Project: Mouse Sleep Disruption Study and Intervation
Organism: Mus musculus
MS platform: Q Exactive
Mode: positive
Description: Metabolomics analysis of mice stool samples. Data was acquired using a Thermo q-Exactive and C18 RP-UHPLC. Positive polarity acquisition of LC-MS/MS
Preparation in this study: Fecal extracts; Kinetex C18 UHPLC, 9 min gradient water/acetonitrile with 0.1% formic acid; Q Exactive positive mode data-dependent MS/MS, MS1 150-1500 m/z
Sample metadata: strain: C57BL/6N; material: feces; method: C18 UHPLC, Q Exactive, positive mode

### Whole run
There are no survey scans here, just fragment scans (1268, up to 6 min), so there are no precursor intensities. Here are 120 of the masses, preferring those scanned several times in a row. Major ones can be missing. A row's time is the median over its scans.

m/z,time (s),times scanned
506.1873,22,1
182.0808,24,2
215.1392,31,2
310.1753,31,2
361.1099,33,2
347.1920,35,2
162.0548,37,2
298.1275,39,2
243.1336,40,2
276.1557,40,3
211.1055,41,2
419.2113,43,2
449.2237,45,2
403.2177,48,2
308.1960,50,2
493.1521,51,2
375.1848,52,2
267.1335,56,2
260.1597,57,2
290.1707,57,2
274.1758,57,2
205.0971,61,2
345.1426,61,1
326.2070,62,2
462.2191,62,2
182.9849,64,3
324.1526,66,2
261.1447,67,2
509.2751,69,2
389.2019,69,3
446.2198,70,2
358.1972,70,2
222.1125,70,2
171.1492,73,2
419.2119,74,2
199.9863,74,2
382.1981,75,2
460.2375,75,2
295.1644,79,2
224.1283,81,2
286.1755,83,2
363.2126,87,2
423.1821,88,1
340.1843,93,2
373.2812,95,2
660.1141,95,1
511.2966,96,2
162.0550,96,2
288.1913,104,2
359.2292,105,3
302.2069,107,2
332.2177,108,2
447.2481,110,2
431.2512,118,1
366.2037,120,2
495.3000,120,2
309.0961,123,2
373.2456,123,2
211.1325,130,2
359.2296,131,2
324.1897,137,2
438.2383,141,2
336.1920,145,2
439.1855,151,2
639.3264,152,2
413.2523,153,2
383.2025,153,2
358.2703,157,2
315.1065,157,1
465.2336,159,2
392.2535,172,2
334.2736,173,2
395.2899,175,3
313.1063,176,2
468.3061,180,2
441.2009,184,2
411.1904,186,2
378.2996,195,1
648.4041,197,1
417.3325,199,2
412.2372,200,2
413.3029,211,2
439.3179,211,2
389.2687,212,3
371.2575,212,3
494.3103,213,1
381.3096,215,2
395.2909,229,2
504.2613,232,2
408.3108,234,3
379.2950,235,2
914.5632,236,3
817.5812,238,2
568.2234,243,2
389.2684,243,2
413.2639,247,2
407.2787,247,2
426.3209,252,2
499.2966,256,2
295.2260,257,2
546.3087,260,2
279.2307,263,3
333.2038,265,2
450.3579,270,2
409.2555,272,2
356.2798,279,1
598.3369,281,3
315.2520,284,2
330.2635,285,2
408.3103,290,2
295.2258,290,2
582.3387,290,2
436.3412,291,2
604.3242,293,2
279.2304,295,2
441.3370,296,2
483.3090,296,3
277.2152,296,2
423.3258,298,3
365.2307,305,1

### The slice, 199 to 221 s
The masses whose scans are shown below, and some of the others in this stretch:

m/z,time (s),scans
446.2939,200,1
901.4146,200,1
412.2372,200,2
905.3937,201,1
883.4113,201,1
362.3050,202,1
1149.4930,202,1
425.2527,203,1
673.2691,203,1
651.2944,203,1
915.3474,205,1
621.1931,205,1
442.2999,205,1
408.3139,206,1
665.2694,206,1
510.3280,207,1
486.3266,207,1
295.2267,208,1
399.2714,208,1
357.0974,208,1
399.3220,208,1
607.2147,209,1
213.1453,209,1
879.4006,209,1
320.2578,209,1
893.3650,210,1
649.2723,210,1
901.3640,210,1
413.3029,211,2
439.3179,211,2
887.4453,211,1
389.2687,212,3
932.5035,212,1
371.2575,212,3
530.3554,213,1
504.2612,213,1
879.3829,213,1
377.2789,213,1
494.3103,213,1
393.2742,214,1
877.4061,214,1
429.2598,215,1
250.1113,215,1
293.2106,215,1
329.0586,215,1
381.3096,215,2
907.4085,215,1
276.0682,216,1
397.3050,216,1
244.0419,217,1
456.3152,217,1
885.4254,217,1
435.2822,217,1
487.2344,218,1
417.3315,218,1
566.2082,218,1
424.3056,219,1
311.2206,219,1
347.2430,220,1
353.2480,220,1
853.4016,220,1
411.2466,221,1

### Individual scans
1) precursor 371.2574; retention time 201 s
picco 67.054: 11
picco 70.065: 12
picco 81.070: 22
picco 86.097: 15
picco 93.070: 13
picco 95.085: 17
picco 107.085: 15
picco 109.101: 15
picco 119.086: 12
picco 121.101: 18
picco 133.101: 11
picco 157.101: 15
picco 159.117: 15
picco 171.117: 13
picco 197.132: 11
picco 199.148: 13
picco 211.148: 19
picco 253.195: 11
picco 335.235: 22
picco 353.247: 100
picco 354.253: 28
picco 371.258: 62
Precursor loses H2O to 353.247. Fragments with one fitting formula: 171.117 C13H15+, 159.117 C12H15+, 157.101 C12H13+, 133.101 C10H13+, 121.101 C9H13+, 119.086 C9H11+, 109.101 C8H13+, 107.085 C8H11+, 95.085 C7H11+, 93.070 C7H9+, 86.097 C5H12N+, 81.070 C6H9+, 70.065 C4H8N+, 67.054 C5H7+.

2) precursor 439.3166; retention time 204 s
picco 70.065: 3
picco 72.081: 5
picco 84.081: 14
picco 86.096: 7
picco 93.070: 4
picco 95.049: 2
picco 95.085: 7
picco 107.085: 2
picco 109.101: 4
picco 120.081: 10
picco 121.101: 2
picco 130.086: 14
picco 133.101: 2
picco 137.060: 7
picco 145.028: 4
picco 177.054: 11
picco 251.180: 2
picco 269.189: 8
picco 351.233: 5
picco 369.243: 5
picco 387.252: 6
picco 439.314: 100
Fragments with one fitting formula: 133.101 C10H13+, 121.101 C9H13+, 120.081 C8H10N+, 109.101 C8H13+, 107.085 C8H11+, 95.085 C7H11+, 93.070 C7H9+, 86.096 C5H12N+, 84.081 C5H10N+, 72.081 C4H10N+, 70.065 C4H8N+. Possible markers: 120.081 (phenylalanine immonium), 86.096 (leucine or isoleucine immonium), 84.081 (lysine or pipecolate immonium).

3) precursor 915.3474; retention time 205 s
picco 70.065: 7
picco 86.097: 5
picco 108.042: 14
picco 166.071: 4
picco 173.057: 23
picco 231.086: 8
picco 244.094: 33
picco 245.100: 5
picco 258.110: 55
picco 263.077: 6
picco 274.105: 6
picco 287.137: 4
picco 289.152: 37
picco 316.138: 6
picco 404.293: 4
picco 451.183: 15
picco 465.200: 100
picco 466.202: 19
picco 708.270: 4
Fragments with one fitting formula: 86.097 C5H12N+, 70.065 C4H8N+.

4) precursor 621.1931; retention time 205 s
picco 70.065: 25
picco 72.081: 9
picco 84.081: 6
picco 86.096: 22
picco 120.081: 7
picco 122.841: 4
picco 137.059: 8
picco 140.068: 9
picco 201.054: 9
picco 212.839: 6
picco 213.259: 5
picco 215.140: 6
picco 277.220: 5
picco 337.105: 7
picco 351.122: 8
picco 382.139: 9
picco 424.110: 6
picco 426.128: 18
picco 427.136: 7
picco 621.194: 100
Fragments with one fitting formula: 120.081 C8H10N+, 86.096 C5H12N+, 84.081 C5H10N+, 72.081 C4H10N+, 70.065 C4H8N+. Possible markers: 120.081 (phenylalanine immonium), 86.096 (leucine or isoleucine immonium), 84.081 (lysine or pipecolate immonium).

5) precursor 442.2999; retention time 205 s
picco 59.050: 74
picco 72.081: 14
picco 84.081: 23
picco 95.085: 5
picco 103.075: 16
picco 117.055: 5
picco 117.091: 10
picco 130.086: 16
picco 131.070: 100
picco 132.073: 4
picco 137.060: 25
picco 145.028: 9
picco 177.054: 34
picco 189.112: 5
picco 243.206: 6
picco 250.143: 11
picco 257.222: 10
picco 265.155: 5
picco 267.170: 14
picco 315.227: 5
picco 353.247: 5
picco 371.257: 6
Best ion formula, uncertain: C20H44NO9+. Confidence 0.50.
Peak formulas, by exact mass:
59.050 C3H7O+
95.085 C7H11+
103.075 C5H11O2+
117.055 C5H9O3+
117.091 C6H13O2+
131.070 C6H11O3+
137.060 C8H9O2+
145.028 C9H5O2+
177.054 C10H9O3+
189.112 C9H17O4+

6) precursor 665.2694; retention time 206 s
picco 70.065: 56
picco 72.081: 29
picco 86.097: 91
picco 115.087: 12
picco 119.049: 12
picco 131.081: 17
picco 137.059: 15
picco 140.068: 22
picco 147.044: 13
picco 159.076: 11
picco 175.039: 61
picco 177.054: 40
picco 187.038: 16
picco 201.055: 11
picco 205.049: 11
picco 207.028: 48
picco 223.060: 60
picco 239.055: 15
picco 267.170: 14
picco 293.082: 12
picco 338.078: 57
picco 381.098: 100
Fragments with one fitting formula: 159.076 C6H11N2O3+, 131.081 C5H11N2O2+, 115.087 C5H11N2O+, 86.097 C5H12N+, 72.081 C4H10N+, 70.065 C4H8N+. Possible markers: 86.097 (leucine or isoleucine immonium), 70.065 (proline immonium).

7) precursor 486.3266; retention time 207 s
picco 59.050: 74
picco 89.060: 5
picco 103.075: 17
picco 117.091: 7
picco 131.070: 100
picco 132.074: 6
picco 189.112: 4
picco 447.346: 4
Fragments with one fitting formula: 103.075 C5H11O2+, 89.060 C4H9O2+, 59.050 C3H7O+. Candidate ion formulas, none certain: C22H48NO10+ 0.43.

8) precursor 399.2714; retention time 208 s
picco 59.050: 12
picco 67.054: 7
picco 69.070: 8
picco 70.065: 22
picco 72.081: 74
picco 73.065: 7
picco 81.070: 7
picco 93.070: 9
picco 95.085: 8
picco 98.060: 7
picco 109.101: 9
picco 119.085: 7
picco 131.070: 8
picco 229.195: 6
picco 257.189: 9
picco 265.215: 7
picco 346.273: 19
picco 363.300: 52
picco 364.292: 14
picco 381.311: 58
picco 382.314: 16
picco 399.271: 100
Fragments with one fitting formula: 119.085 C9H11+, 109.101 C8H13+, 95.085 C7H11+, 93.070 C7H9+, 81.070 C6H9+, 73.065 C4H9O+, 72.081 C4H10N+, 70.065 C4H8N+, 69.070 C5H9+, 67.054 C5H7+, 59.050 C3H7O+. Possible markers: 70.065 (proline immonium).

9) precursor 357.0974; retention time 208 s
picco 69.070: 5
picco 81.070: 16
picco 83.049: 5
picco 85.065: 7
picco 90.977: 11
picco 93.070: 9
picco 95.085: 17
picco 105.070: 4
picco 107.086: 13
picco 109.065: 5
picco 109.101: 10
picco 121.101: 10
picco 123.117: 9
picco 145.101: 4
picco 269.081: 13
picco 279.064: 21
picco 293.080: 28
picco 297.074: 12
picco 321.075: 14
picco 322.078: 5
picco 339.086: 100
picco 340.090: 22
Best ion formula, uncertain: C19H17O7+. Confidence 0.86.
Peak formulas, by exact mass:
69.070 C5H9+
81.070 C6H9+
83.049 C5H7O+
85.065 C5H9O+
93.070 C7H9+
95.085 C7H11+
105.070 C8H9+
107.086 C8H11+
109.065 C7H9O+
145.101 C11H13+
269.081 C16H13O4+
279.064 C17H11O4+
293.080 C18H13O4+
297.074 C17H13O5+
321.075 C19H13O5+
339.086 C19H15O6+

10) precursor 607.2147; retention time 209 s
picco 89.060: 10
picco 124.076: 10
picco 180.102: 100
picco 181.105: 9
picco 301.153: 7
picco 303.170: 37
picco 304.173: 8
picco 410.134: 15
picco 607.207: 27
Best ion formula, uncertain: C31H36NaO11+. This scan alone may not settle the call. Much of the strong signal is not assigned to this ion.

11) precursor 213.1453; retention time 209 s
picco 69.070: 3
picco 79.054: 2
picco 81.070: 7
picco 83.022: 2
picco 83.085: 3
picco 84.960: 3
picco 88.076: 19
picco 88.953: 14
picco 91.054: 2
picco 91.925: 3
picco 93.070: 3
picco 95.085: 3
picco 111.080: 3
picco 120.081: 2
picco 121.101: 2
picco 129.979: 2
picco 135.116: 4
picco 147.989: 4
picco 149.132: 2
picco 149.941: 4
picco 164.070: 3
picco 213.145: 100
Unassigned.

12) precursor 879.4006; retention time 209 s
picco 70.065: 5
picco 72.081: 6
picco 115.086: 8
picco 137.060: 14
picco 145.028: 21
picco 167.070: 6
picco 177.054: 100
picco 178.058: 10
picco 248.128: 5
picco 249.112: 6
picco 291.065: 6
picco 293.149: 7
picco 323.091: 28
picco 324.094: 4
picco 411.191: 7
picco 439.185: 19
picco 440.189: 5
Fragments with one fitting formula: 115.086 C5H11N2O+, 72.081 C4H10N+.

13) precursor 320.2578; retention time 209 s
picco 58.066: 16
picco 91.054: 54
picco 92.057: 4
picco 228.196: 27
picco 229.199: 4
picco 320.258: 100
Ion C20H34NO2+, likely [M]+ of C20H34NO2; structure open. Confidence 0.83.
Candidates for C20H34NO2 [M]+, with the chance of each:
C[N+](C)(CCCCCCCCCCC(=O)O)Cc1ccccc1 (in silico) 0.16
COC(=O)CCCCCCCCC[N+](C)(C)Cc1ccccc1 (in silico) 0.03
other 0.81
Peak formulas, by exact mass:
58.066 C3H8N+
91.054 C7H7+
228.196 C13H26NO2+
320.258 C20H34NO2+ precursor

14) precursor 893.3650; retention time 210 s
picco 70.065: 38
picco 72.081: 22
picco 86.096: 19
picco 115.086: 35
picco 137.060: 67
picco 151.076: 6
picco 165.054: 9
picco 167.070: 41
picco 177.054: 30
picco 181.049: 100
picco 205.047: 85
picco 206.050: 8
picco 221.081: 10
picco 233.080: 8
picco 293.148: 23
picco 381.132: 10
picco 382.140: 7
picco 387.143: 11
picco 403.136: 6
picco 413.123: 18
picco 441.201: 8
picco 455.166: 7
Fragments with one fitting formula: 115.086 C5H11N2O+, 86.096 C5H12N+, 72.081 C4H10N+, 70.065 C4H8N+. Possible markers: 86.096 (leucine or isoleucine immonium), 70.065 (proline immonium).

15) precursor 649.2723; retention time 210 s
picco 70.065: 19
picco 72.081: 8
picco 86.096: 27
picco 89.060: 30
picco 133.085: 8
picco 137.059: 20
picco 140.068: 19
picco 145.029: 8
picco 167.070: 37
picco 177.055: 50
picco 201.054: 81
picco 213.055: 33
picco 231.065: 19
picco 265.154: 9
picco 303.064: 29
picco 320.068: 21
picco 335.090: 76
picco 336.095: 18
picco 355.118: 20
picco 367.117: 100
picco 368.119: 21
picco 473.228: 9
Ion C35H41N2O10+, likely [M+H]+ of C35H40N2O10; structure open. Confidence 0.82.
Candidates for C35H40N2O10 [M+H]+, with the chance of each:
COc1cc(C=CC(=O)NCCCCNC(=O)C=Cc2cc(OC)c3c(c2)C(CO)C(c2cc(OC)c(O)c(OC)c2)O3)ccc1O (in silico) 0.10
other 0.90
Peak formulas, by exact mass:
70.065 C4H8N+
72.081 C4H10N+
86.096 C5H12N+
137.059 C8H9O2+
145.029 C9H5O2+
167.070 C9H11O3+
177.055 C10H9O3+
201.054 C12H9O3+
213.055 C13H9O3+
231.065 C13H11O4+
265.154 C14H21N2O3+
303.064 C19H11O4+
320.068 C19H12O5+•
335.090 C20H15O5+
355.118 C20H19O6+
367.117 C21H19O6+
473.228 C25H33N2O7+

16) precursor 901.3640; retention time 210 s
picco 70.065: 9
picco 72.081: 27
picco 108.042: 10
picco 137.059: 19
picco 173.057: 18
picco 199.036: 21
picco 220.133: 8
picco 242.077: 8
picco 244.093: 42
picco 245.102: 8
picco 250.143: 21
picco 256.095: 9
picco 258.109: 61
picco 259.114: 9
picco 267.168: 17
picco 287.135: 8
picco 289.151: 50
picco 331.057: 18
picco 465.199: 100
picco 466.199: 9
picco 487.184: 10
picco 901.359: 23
Fragments with one fitting formula: 72.081 C4H10N+, 70.065 C4H8N+.

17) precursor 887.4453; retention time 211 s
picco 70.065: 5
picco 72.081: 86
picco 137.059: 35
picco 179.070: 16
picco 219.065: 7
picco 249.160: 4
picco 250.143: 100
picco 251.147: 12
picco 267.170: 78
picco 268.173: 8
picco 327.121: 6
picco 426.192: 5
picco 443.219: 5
Fragments with one fitting formula: 72.081 C4H10N+, 70.065 C4H8N+.

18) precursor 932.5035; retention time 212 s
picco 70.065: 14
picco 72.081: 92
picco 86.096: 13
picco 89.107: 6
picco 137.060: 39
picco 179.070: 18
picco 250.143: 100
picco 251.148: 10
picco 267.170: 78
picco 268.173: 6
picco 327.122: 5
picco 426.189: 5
Fragments with one fitting formula: 89.107 C4H13N2+, 86.096 C5H12N+, 72.081 C4H10N+, 70.065 C4H8N+.

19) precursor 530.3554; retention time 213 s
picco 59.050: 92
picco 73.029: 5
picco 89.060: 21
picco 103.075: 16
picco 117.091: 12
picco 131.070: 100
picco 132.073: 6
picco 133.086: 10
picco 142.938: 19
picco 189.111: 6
Best ion formula, uncertain: C24H52NO11+. Confidence 0.61.
Peak formulas, by exact mass:
59.050 C3H7O+
73.029 C3H5O2+
89.060 C4H9O2+
103.075 C5H11O2+
117.091 C6H13O2+
131.070 C6H11O3+
133.086 C6H13O3+
189.111 C9H17O4+

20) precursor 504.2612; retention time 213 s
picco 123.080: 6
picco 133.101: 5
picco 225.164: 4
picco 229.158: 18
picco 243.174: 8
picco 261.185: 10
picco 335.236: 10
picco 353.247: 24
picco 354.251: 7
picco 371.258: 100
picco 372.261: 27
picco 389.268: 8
Composition C24H42NO8S+; not identified further.

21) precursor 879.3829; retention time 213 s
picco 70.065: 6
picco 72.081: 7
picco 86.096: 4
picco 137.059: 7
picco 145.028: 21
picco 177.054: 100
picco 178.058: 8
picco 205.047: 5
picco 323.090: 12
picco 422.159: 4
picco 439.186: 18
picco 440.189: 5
Best ion formula, uncertain: C48H55N4O12+. This scan alone may not settle the call. Confidence 0.66.
Peak formulas, by exact mass:
70.065 C4H8N+
72.081 C4H10N+
86.096 C5H12N+
137.059 C8H9O2+
145.028 C9H5O2+
177.054 C10H9O3+
323.090 C19H15O5+
422.159 C24H24NO6+
439.186 C24H27N2O6+

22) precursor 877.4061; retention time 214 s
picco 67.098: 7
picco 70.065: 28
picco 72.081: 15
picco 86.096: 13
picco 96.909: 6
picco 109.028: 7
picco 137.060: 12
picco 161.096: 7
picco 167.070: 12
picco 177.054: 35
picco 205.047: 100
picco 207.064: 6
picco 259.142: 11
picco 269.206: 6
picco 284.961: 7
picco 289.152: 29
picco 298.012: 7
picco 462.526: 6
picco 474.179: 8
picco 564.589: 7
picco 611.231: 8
Fragments with one fitting formula: 86.096 C5H12N+, 72.081 C4H10N+, 70.065 C4H8N+. Possible markers: 70.065 (proline immonium).

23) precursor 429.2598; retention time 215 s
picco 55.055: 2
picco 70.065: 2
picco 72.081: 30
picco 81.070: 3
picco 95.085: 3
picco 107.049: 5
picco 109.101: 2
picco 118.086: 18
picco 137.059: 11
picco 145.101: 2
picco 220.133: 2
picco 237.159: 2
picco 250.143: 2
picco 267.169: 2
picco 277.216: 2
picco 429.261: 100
Composition C24H38NaO5+; not identified further. Another ion of the same compound would help confirm this.

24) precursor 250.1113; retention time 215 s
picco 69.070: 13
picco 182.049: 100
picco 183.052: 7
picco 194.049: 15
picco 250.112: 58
Tentatively N-(3-methylbut-2-enyl)-2-methylsulfanyl-7H-purin-6-amine, CSc1nc(NCC=C(C)C)c2[nH]cnc2n1 (C11H15N5S, [M+H]+). Confidence 0.62.
Candidates for C11H15N5S [M+H]+, with the chance of each:
N-(3-methylbut-2-enyl)-2-methylsulfanyl-7H-purin-6-amine, CSc1nc(NCC=C(C)C)c2[nH]cnc2n1 0.62
other 0.38
Peak formulas, by exact mass:
69.070 C5H9+
182.049 C6H8N5S+
194.049 C7H8N5S+
250.112 C11H16N5S+ precursor

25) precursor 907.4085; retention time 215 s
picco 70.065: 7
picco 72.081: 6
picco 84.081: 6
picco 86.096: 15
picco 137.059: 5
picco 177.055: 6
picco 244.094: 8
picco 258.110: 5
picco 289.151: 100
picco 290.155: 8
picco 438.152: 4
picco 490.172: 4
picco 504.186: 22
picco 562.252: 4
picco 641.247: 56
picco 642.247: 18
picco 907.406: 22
Fragments with one fitting formula: 86.096 C5H12N+, 84.081 C5H10N+, 72.081 C4H10N+, 70.065 C4H8N+. Possible markers: 86.096 (leucine or isoleucine immonium).

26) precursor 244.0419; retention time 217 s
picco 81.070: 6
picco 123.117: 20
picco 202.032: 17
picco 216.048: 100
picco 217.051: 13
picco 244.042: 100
Ion C13H10NO2S+, likely [M+H]+ of C13H9NO2S; structure open. Confidence 0.71.
Peak formulas, by exact mass:
202.032 C11H8NOS+
216.048 C12H10NOS+
244.042 C13H10NO2S+ precursor

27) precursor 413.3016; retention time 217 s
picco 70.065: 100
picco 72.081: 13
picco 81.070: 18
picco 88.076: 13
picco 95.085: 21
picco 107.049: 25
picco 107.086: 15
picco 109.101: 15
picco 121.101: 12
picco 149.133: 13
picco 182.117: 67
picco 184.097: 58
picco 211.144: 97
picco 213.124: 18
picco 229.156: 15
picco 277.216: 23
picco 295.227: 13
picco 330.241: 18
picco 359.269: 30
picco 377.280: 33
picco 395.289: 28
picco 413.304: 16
Best ion formula, uncertain: C22H41N2O5+. Confidence 0.78.
Peak formulas, by exact mass:
70.065 C4H8N+
72.081 C4H10N+
81.070 C6H9+
88.076 C4H10NO+
95.085 C7H11+
107.049 C7H7O+
107.086 C8H11+
109.101 C8H13+
121.101 C9H13+
149.133 C11H17+
182.117 C10H16NO2+
184.097 C9H14NO3+
211.144 C11H19N2O2+
213.124 C10H17N2O3+
229.156 C11H21N2O3+
277.216 C18H29O2+
295.227 C18H31O3+
330.241 C21H32NO2+
359.269 C22H35N2O2+
377.280 C22H37N2O3+
395.289 C22H39N2O4+
413.304 C22H41N2O5+ precursor

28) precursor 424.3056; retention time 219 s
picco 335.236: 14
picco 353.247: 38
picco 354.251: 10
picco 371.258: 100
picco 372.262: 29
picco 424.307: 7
Likely 3-Dehydrocholic acid, CC(CCC(=O)O)C1CCC2C3C(O)CC4CC(=O)CCC4(C)C3CC(O)C12C or a close isomer (C24H38O5, [M+NH4]+). Confidence 0.88. Class: Steroids and steroid derivatives.
Candidates for C24H38O5 [M+NH4]+, with the chance of each:
3-Dehydrocholic acid, CC(CCC(=O)O)C1CCC2C3C(O)CC4CC(=O)CCC4(C)C3CC(O)C12C 0.39
other 0.61
Peak formulas, by exact mass:
335.236 C24H31O+
353.247 C24H33O2+
371.258 C24H35O3+
424.307 C24H42NO5+ precursor

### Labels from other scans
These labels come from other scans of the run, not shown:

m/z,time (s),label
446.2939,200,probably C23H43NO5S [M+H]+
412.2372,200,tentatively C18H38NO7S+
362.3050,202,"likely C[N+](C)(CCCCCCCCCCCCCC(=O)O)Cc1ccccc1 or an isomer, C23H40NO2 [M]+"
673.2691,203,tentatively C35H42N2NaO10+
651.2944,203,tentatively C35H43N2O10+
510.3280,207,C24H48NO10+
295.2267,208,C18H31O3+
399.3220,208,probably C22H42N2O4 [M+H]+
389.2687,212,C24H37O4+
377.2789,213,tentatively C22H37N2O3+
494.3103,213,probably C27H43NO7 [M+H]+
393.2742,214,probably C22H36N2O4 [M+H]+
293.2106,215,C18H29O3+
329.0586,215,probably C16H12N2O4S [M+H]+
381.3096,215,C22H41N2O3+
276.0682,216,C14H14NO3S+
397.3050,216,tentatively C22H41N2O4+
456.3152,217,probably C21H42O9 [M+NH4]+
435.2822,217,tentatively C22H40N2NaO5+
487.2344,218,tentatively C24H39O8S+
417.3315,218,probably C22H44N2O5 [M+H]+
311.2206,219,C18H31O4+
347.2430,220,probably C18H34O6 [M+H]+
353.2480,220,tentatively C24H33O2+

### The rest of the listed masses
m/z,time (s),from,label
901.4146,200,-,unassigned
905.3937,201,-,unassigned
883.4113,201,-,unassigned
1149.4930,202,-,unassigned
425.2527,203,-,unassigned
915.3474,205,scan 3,unassigned
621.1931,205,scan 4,unassigned
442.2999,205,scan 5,tentatively C20H44NO9+
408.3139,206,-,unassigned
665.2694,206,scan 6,unassigned
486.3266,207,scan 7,unassigned
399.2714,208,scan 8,unassigned
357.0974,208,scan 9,tentatively C19H17O7+
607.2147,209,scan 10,tentatively C31H36NaO11+ (the spectrum may be mixed)
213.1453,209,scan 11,unassigned
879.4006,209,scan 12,unassigned
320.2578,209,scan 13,probably C20H34NO2 [M]+
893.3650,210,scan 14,unassigned
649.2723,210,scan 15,probably C35H40N2O10 [M+H]+
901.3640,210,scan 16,unassigned
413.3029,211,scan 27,tentatively C22H41N2O5+
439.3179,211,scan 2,unassigned
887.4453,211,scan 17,unassigned
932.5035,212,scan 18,unassigned
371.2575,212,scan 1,unassigned
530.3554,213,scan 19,tentatively C24H52NO11+
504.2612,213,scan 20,probably C24H42NO8S+
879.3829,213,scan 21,tentatively C48H55N4O12+
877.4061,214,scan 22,unassigned
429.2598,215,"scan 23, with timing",probably [M+Na]+ of the molecule that gives 424.3056 (likely 3-Dehydrocholic acid or an isomer)
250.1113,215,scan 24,"tentatively N-(3-methylbut-2-enyl)-2-methylsulfanyl-7H-purin-6-amine, C11H15N5S [M+H]+"
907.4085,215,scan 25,unassigned
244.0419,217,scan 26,probably C13H9NO2S [M+H]+
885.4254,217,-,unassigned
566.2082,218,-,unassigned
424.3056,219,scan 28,"likely 3-Dehydrocholic acid or an isomer, C24H38O5 [M+NH4]+"
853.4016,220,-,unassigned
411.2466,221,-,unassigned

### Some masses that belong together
- At 219 s, 2 masses probably come from one molecule, likely 3-Dehydrocholic acid or an isomer (C24H38O5): 424.3056 [M+NH4]+ and 429.2598 [M+Na]+.